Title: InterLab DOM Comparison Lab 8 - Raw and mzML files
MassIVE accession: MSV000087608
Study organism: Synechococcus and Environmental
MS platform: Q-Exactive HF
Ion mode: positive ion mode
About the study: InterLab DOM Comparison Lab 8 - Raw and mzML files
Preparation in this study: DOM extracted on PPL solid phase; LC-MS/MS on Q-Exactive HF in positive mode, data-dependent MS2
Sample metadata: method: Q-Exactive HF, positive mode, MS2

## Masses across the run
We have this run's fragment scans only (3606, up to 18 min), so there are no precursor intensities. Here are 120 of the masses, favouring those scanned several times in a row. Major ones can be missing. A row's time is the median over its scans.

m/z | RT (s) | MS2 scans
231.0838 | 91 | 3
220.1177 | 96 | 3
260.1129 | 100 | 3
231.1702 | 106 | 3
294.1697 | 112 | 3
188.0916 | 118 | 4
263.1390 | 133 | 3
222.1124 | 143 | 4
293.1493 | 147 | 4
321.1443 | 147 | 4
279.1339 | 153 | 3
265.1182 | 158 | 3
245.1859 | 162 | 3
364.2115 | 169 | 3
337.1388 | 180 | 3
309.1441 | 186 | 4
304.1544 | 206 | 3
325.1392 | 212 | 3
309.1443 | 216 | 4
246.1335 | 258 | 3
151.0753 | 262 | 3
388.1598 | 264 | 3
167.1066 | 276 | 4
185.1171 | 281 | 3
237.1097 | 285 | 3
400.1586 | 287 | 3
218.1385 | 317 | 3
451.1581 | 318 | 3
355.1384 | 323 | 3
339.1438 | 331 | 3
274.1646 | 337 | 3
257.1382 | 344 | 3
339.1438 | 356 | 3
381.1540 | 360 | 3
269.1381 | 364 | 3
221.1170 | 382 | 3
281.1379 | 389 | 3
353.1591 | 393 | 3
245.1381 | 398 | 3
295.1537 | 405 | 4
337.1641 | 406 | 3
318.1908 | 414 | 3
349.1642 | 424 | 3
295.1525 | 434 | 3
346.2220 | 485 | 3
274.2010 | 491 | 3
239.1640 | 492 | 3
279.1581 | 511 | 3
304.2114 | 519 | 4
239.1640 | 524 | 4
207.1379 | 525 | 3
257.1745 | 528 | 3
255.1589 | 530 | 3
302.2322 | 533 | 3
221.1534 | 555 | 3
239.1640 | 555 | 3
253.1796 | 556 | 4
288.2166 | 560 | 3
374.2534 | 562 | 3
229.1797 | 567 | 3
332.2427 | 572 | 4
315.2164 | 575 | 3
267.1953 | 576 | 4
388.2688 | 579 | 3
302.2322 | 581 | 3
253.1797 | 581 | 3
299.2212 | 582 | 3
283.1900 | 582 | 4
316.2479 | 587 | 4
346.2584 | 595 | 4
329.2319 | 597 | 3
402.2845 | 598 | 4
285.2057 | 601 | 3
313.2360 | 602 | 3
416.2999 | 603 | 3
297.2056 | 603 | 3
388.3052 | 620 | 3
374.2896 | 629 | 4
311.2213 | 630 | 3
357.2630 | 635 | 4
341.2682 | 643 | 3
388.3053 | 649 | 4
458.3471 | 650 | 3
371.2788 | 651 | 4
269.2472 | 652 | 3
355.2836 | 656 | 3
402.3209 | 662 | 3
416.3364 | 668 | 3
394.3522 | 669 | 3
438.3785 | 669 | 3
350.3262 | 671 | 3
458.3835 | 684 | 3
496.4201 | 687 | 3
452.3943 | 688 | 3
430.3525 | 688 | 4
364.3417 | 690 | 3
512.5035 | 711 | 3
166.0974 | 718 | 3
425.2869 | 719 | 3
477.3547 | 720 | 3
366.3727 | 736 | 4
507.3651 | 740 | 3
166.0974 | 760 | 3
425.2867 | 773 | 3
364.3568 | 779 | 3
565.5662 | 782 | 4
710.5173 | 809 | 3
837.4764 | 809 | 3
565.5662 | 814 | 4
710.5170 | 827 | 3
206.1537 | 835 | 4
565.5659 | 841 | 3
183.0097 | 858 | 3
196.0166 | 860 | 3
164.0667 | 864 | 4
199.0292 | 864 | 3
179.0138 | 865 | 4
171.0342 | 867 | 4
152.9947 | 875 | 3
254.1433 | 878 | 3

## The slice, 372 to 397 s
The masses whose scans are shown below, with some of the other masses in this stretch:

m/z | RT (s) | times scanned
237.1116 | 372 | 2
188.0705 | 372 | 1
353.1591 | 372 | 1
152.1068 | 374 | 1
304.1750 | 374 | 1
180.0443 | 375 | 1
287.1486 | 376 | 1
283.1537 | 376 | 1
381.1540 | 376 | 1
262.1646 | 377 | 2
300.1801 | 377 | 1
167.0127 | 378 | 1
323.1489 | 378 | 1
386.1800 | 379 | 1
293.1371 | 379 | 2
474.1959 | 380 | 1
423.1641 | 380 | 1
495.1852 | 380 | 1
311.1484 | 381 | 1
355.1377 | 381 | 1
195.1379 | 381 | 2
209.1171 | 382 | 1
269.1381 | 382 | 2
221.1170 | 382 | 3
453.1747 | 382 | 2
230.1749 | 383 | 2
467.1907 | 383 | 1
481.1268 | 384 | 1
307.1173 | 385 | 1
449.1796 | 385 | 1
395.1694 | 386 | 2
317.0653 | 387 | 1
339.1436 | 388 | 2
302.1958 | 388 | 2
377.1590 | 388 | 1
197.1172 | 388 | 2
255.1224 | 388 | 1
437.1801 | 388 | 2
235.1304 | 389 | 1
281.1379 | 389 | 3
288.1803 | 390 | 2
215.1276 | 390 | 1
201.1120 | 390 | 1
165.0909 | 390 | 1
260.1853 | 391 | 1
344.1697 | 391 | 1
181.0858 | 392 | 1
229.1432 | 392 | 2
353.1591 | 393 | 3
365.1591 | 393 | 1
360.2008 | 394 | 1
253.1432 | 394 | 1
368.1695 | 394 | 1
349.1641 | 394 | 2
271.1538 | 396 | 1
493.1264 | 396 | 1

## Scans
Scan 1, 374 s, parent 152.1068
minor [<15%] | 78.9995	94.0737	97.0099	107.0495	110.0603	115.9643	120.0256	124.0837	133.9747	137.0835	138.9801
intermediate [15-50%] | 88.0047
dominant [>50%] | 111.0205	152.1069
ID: Likely formula C9H13NO ([M+H]+, ion C9H14NO+).

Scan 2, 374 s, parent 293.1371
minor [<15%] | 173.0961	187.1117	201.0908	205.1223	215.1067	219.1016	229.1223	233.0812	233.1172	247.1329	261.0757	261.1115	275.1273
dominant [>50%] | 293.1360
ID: Mass differences fit H2O to 275.1273, CH4O to 261.1115, CH2O2 to 247.1329, C2H4O2 to 233.1172. By mass alone: 173.0961 C12H13O+. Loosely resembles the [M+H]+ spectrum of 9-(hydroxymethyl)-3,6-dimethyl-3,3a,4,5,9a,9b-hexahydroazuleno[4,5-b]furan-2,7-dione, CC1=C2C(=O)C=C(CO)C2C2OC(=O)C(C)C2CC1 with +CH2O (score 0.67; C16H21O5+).

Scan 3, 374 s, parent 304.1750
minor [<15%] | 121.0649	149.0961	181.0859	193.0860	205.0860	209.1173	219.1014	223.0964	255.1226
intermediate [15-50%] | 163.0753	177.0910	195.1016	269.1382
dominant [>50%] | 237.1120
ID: Ion formula C14H26NO6+; adduct and structure open.
Annotated peaks: m/z 121.0649 C8H9O+; m/z 163.0753 C10H11O2+; m/z 177.0910 C11H13O2+; m/z 195.1016 C11H15O3+; m/z 205.0860 C12H13O3+; m/z 209.1173 C12H17O3+; m/z 223.0964 C12H15O4+; m/z 237.1120 C13H17O4+; m/z 255.1226 C13H19O5+; m/z 269.1382 C14H21O5+ (loss of H2O + NH3)

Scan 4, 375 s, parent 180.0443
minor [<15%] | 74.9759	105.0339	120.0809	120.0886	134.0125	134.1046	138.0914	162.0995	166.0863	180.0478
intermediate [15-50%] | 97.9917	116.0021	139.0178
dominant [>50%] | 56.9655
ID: Probably not a sample metabolite as such: calcium adduct ion, CaC6H10N3O+.

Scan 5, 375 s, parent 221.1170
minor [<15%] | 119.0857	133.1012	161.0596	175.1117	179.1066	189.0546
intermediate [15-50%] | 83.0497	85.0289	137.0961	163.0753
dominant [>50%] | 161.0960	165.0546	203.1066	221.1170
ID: Ion formula C13H17O3+; adduct and structure open.
Annotated peaks: m/z 83.0497 C5H7O+ (loss of C8H10O2); m/z 85.0289 C4H5O2+ (loss of C9H12O); m/z 119.0857 C9H11+ (loss of C4H6O3); m/z 133.1012 C10H13+ (loss of C3H4O3); m/z 137.0961 C9H13O+ (loss of C4H4O2); m/z 161.0596 C10H9O2+ (loss of C3H8O); m/z 161.0960 C11H13O+ (loss of C2H4O2); m/z 163.0753 C10H11O2+ (loss of C3H6O); m/z 165.0546 C9H9O3+ (loss of C4H8); m/z 175.1117 C12H15O+ (loss of CH2O2); m/z 179.1066 C11H15O2+ (loss of C2H2O); m/z 203.1066 C13H15O2+ (loss of H2O); m/z 221.1170 C13H17O3+ (precursor)

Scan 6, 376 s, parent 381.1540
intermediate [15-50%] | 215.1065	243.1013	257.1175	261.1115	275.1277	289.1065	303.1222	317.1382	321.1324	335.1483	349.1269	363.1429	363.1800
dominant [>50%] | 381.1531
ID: Likely formula C19H24O8 ([M+H]+, ion C19H25O8+).
Annotated peaks: m/z 215.1065 C14H15O2+ (loss of C5H10O6); m/z 243.1013 C15H15O3+ (loss of C4H10O5); m/z 257.1175 C16H17O3+ (loss of C3H8O5); m/z 275.1277 C16H19O4+ (loss of C3H6O4); m/z 317.1382 C18H21O5+ (loss of CH2O2 + H2O); m/z 381.1531 C19H25O8+ (precursor)

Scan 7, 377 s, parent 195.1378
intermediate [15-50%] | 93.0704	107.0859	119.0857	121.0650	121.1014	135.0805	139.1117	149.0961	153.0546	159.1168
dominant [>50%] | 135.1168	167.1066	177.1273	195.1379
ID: Ion formula C12H19O2+; adduct and structure open.
Annotated peaks: m/z 93.0704 C7H9+ (loss of C5H10O2); m/z 107.0859 C8H11+ (loss of C4H8O2); m/z 119.0857 C9H11+ (loss of C3H8O2); m/z 121.0650 C8H9O+ (loss of C4H10O); m/z 121.1014 C9H13+ (loss of C3H6O2); m/z 135.0805 C9H11O+ (loss of C3H8O); m/z 135.1168 C10H15+ (loss of C2H4O2); m/z 139.1117 C9H15O+ (loss of C3H4O); m/z 149.0961 C10H13O+ (loss of C2H6O); m/z 159.1168 C12H15+ (loss of 2 H2O); m/z 167.1066 C10H15O2+ (loss of C2H4); m/z 177.1273 C12H17O+ (loss of H2O); m/z 195.1379 C12H19O2+ (precursor)

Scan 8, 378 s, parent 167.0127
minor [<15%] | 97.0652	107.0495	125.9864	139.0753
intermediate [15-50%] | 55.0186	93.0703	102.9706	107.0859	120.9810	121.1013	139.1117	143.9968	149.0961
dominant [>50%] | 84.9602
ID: Reads as inorganic or metal-containing ion. This scan alone may not settle the call.

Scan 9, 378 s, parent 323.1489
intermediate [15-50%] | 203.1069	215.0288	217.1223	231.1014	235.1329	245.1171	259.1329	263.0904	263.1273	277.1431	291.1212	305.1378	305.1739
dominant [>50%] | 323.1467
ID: Mass differences fit CH2O2 to 277.1431, CH2O2 + H2O to 259.1329.

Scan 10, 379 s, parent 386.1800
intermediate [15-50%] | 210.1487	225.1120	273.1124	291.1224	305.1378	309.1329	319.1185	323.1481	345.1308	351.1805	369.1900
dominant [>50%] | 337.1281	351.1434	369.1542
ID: Mass differences fit NH3 to 369.1542, H2O + NH3 to 351.1434, C6H8O6 to 210.1487. Tentative formulas, best first: C18H28NO8+, score 0.50.

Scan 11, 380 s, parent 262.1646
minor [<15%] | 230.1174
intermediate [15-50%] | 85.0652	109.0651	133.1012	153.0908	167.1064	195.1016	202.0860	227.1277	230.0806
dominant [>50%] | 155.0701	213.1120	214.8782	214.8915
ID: Likely formula C12H20O5 ([M+NH4]+, ion C12H24NO5+).

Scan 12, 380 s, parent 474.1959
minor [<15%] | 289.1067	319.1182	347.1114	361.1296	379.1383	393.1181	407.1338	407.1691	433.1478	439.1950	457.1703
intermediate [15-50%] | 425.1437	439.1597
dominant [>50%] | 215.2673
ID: Mass differences fit H2O + NH3 to 439.1597.

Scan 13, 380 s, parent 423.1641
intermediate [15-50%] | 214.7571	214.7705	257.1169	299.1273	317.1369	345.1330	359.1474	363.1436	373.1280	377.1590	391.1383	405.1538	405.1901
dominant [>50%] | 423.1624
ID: Mass differences fit H2O to 405.1538, CH4O to 391.1383, CH2O2 to 377.1590, C2H4O2 to 363.1436.

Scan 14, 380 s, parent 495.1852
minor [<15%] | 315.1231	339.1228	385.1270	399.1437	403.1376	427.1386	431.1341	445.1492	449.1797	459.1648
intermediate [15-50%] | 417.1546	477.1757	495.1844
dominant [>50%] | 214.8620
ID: Best ion formula, uncertain: C24H31O11+.

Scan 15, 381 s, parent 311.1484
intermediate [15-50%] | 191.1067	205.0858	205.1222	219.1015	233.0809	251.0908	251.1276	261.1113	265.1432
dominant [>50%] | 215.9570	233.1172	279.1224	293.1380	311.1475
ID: Mass differences fit H2O to 293.1380, CH4O to 279.1224, CH2O2 to 265.1432, C2H4O2 to 251.1276.

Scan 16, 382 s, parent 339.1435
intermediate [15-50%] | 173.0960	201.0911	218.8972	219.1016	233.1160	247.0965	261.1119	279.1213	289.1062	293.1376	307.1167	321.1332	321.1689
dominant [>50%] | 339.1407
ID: Mass differences fit H2O to 321.1332. By mass alone: 173.0960 C12H13O+.

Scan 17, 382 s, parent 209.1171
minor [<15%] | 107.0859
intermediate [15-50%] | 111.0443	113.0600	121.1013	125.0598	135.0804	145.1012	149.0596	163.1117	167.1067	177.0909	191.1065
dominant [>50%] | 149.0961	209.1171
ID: Ion formula C12H17O3+; adduct and structure open.
Annotated peaks: m/z 107.0859 C8H11+ (loss of C4H6O3); m/z 111.0443 C6H7O2+ (loss of C6H10O); m/z 113.0600 C6H9O2+ (loss of C6H8O); m/z 121.1013 C9H13+ (loss of C3H4O3); m/z 125.0598 C7H9O2+ (loss of C5H8O); m/z 135.0804 C9H11O+ (loss of C3H6O2); m/z 145.1012 C11H13+ (loss of CH2O2 + H2O); m/z 149.0596 C9H9O2+ (loss of C3H8O); m/z 149.0961 C10H13O+ (loss of C2H4O2); m/z 163.1117 C11H15O+ (loss of CH2O2); m/z 167.1067 C10H15O2+ (loss of C2H2O); m/z 177.0909 C11H13O2+ (loss of CH4O); m/z 191.1065 C12H15O2+ (loss of H2O); m/z 209.1171 C12H17O3+ (precursor)

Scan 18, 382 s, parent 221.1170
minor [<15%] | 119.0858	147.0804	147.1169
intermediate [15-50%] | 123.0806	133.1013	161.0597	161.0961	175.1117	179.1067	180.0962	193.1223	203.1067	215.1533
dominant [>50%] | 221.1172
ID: Ion formula C13H17O3+; adduct and structure open.
Annotated peaks: m/z 119.0858 C9H11+ (loss of C4H6O3); m/z 123.0806 C8H11O+ (loss of C5H6O2); m/z 133.1013 C10H13+ (loss of C3H4O3); m/z 147.0804 C10H11O+ (loss of C3H6O2); m/z 147.1169 C11H15+ (loss of C2H2O3); m/z 161.0597 C10H9O2+ (loss of C3H8O); m/z 161.0961 C11H13O+ (loss of C2H4O2); m/z 175.1117 C12H15O+ (loss of CH2O2); m/z 179.1067 C11H15O2+ (loss of C2H2O); m/z 193.1223 C12H17O2+ (loss of CO); m/z 203.1067 C13H15O2+ (loss of H2O); m/z 221.1172 C13H17O3+ (precursor)

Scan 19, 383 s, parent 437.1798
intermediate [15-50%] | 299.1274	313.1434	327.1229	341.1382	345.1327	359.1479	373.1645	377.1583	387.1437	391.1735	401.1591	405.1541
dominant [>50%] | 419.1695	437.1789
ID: Mass differences fit H2O to 419.1695, CH4O to 405.1541, 2 H2O to 401.1591, CH2O2 + H2O to 373.1645.

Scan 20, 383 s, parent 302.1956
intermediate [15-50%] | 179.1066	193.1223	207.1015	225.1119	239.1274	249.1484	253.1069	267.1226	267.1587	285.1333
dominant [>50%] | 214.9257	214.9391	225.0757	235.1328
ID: Mass differences fit H2O + NH3 to 267.1587.

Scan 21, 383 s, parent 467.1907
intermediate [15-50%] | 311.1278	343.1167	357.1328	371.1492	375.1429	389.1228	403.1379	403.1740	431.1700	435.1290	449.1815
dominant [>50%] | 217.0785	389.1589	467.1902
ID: Ion formula C23H31O10+; adduct and structure open.
Annotated peaks: m/z 371.1492 C21H23O6+; m/z 389.1228 C20H21O8+; m/z 431.1700 C23H27O8+ (loss of 2 H2O); m/z 449.1815 C23H29O9+ (loss of H2O); m/z 467.1902 C23H31O10+ (precursor)

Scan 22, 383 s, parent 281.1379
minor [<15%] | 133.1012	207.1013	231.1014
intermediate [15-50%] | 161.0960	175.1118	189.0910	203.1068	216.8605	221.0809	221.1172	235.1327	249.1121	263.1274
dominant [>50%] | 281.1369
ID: Mass differences fit H2O to 263.1274, CH4O to 249.1121, CH2O2 to 235.1327, C2H4O2 to 221.1172. By mass alone: 161.0960 C11H13O+, 133.1012 C10H13+.

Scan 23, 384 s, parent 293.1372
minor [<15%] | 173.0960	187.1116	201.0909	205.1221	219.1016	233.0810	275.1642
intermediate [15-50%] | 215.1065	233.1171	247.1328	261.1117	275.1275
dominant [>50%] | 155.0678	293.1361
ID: Mass differences fit H2O to 275.1275, CH4O to 261.1117, CH2O2 to 247.1328, C2H4O2 to 233.1171. By mass alone: 173.0960 C12H13O+.

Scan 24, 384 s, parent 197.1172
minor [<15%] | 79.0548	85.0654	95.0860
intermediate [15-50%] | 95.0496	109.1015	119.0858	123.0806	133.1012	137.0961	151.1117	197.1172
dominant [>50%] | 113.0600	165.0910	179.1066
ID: Ion formula C11H17O3+; adduct and structure open.
Annotated peaks: m/z 79.0548 C6H7+ (loss of C5H10O3); m/z 85.0654 C5H9O+ (loss of C6H8O2); m/z 95.0496 C6H7O+ (loss of C5H10O2); m/z 95.0860 C7H11+ (loss of C4H6O3); m/z 109.1015 C8H13+ (loss of C3H4O3); m/z 113.0600 C6H9O2+ (loss of C5H8O); m/z 119.0858 C9H11+ (loss of C2H6O3); m/z 123.0806 C8H11O+ (loss of C3H6O2); m/z 133.1012 C10H13+ (loss of CH2O2 + H2O); m/z 137.0961 C9H13O+ (loss of C2H4O2); m/z 151.1117 C10H15O+ (loss of CH2O2); m/z 165.0910 C10H13O2+ (loss of CH4O); m/z 179.1066 C11H15O2+ (loss of H2O); m/z 197.1172 C11H17O3+ (precursor)

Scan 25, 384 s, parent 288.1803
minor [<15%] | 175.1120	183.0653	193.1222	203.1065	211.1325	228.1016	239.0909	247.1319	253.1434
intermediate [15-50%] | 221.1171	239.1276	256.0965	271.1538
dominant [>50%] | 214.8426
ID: Ion formula C14H26NO5+; adduct and structure open.

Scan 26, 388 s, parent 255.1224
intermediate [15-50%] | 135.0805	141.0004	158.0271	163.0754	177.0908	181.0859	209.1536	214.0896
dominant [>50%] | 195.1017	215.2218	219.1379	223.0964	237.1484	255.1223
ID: Ion formula C13H19O5+; adduct and structure open.
Annotated peaks: m/z 135.0805 C9H11O+ (loss of C4H8O4); m/z 163.0754 C10H11O2+ (loss of C3H8O3); m/z 177.0908 C11H13O2+ (loss of C2H6O3); m/z 181.0859 C10H13O3+ (loss of C3H6O2); m/z 195.1017 C11H15O3+ (loss of C2H4O2); m/z 223.0964 C12H15O4+ (loss of CH4O); m/z 255.1223 C13H19O5+ (precursor)

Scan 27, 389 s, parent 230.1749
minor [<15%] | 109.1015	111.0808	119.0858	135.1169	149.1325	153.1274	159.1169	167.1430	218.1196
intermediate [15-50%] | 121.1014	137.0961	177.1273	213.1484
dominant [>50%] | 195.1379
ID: Likely formula C12H20O3 ([M+NH4]+, ion C12H24NO3+).
Annotated peaks: m/z 121.1014 C9H13+; m/z 137.0961 C9H13O+; m/z 149.1325 C11H17+; m/z 177.1273 C12H17O+ (loss of 2 H2O + NH3); m/z 195.1379 C12H19O2+ (loss of H2O + NH3); m/z 213.1484 C12H21O3+ (loss of NH3)

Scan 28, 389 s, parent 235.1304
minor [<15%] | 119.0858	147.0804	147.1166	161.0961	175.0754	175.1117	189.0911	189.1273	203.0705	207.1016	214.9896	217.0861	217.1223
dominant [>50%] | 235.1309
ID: Best ion formula, uncertain: C12H20NaO3+. This scan alone may not settle the call.

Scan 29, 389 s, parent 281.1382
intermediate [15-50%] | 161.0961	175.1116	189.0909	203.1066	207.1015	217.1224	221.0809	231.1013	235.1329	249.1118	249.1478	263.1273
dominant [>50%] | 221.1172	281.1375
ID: Ion formula C15H21O5+; adduct and structure open.
Annotated peaks: m/z 161.0961 C11H13O+ (loss of C4H8O4); m/z 175.1116 C12H15O+ (loss of C3H6O4); m/z 189.0909 C12H13O2+ (loss of C3H8O3); m/z 203.1066 C13H15O2+ (loss of C2H6O3); m/z 207.1015 C12H15O3+ (loss of C3H6O2); m/z 217.1224 C14H17O2+ (loss of CH2O2 + H2O); m/z 221.0809 C12H13O4+ (loss of C3H8O); m/z 221.1172 C13H17O3+ (loss of C2H4O2); m/z 231.1013 C14H15O3+; m/z 235.1329 C14H19O3+ (loss of CH2O2); m/z 249.1118 C14H17O4+ (loss of CH4O); m/z 281.1375 C15H21O5+ (precursor)

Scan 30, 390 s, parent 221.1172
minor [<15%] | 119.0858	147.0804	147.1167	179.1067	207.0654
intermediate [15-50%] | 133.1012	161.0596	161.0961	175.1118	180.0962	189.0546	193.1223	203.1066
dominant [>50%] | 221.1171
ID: Ion formula C13H17O3+; adduct and structure open.
Annotated peaks: m/z 119.0858 C9H11+ (loss of C4H6O3); m/z 133.1012 C10H13+ (loss of C3H4O3); m/z 147.0804 C10H11O+ (loss of C3H6O2); m/z 147.1167 C11H15+ (loss of C2H2O3); m/z 161.0596 C10H9O2+ (loss of C3H8O); m/z 161.0961 C11H13O+ (loss of C2H4O2); m/z 175.1118 C12H15O+ (loss of CH2O2); m/z 179.1067 C11H15O2+ (loss of C2H2O); m/z 193.1223 C12H17O2+ (loss of CO); m/z 203.1066 C13H15O2+ (loss of H2O); m/z 221.1171 C13H17O3+ (precursor)

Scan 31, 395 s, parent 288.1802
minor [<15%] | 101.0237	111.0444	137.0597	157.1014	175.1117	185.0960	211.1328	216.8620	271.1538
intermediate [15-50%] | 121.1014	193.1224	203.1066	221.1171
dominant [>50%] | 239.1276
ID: Ion formula C14H26NO5+; adduct and structure open.
Annotated peaks: m/z 101.0237 C4H5O3+ (loss of C10H21NO2); m/z 121.1014 C9H13+ (loss of C5H13NO5); m/z 137.0597 C8H9O2+; m/z 175.1117 C12H15O+; m/z 193.1224 C12H17O2+; m/z 203.1066 C13H15O2+; m/z 211.1328 C12H19O3+ (loss of C2H7NO2); m/z 221.1171 C13H17O3+; m/z 239.1276 C13H19O4+

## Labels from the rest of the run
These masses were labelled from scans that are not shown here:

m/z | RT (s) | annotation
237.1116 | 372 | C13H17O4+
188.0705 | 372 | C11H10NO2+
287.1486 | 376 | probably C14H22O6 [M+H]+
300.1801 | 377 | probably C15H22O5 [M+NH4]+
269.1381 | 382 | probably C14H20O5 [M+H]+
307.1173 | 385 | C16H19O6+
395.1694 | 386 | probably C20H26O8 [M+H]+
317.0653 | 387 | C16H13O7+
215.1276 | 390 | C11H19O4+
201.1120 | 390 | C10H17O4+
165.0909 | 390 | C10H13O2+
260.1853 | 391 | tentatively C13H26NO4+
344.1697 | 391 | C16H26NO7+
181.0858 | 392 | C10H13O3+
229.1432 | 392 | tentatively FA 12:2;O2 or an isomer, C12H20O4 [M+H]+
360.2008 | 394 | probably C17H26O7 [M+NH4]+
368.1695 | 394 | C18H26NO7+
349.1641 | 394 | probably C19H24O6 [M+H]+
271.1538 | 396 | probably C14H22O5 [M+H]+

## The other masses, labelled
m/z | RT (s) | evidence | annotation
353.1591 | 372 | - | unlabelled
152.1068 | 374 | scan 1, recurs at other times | probably C9H13NO [M+H]+ (perhaps background, or a peak's tail)
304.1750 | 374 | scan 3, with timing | probably [M+NH4]+ of the molecule that gives 287.1486 (C14H22O6)
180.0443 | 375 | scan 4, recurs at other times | probably a calcium adduct ion (perhaps background, or a peak's tail)
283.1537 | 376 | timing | probably [M+H]+ of the molecule that gives 300.1801 (C15H22O5)
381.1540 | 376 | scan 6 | probably C19H24O8 [M+H]+
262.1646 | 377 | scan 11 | probably C12H20O5 [M+NH4]+
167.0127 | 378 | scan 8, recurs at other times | probably an inorganic or metal-containing ion (perhaps background, or a peak's tail)
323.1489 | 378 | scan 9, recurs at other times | unlabelled (perhaps background, or a peak's tail)
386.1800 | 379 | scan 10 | unlabelled
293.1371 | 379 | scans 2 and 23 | unlabelled
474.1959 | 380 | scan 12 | unlabelled
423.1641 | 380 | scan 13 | unlabelled
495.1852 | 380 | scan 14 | tentatively C24H31O11+
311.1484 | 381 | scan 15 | unlabelled
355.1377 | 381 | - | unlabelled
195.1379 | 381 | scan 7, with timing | probably [M+H-H2O]+ of the molecule that gives 230.1749 (C12H20O3)
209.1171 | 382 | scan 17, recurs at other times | C12H17O3+ (perhaps background, or a peak's tail)
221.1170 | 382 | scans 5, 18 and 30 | C13H17O3+
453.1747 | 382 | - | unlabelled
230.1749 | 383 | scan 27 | probably C12H20O3 [M+NH4]+
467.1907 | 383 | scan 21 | C23H31O10+
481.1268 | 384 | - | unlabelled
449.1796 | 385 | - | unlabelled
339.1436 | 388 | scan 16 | unlabelled
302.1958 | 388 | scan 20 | unlabelled
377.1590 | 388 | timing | probably [M+H-H2O]+ of the molecule that gives 395.1694 (C20H26O8)
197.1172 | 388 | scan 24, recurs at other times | C11H17O3+ (perhaps background, or a peak's tail)
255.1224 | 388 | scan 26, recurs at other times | C13H19O5+ (perhaps background, or a peak's tail)
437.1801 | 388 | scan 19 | unlabelled
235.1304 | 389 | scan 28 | tentatively C12H20NaO3+
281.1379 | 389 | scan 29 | C15H21O5+
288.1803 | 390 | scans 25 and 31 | probably C14H26NO5+
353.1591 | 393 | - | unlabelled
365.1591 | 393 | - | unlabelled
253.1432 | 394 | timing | probably [M+H-H2O]+ of the molecule that gives 271.1538 (C14H22O5)
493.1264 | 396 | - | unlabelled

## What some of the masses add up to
- At 376 s, 2 masses probably come from one molecule, C14H22O6: 287.1486 [M+H]+ and 304.1750 [M+NH4]+.
- At 377 s, 2 masses probably come from one molecule, C15H22O5: 300.1801 [M+NH4]+ and 283.1537 [M+H]+.
- At 383 s, 2 masses probably come from one molecule, C12H20O3: 230.1749 [M+NH4]+ and 195.1379 [M+H-H2O]+.
- At 386 s, 2 masses probably come from one molecule, C20H26O8: 395.1694 [M+H]+ and 377.1590 [M+H-H2O]+.
- At 396 s, 2 masses probably come from one molecule, C14H22O5: 271.1538 [M+H]+ and 253.1432 [M+H-H2O]+.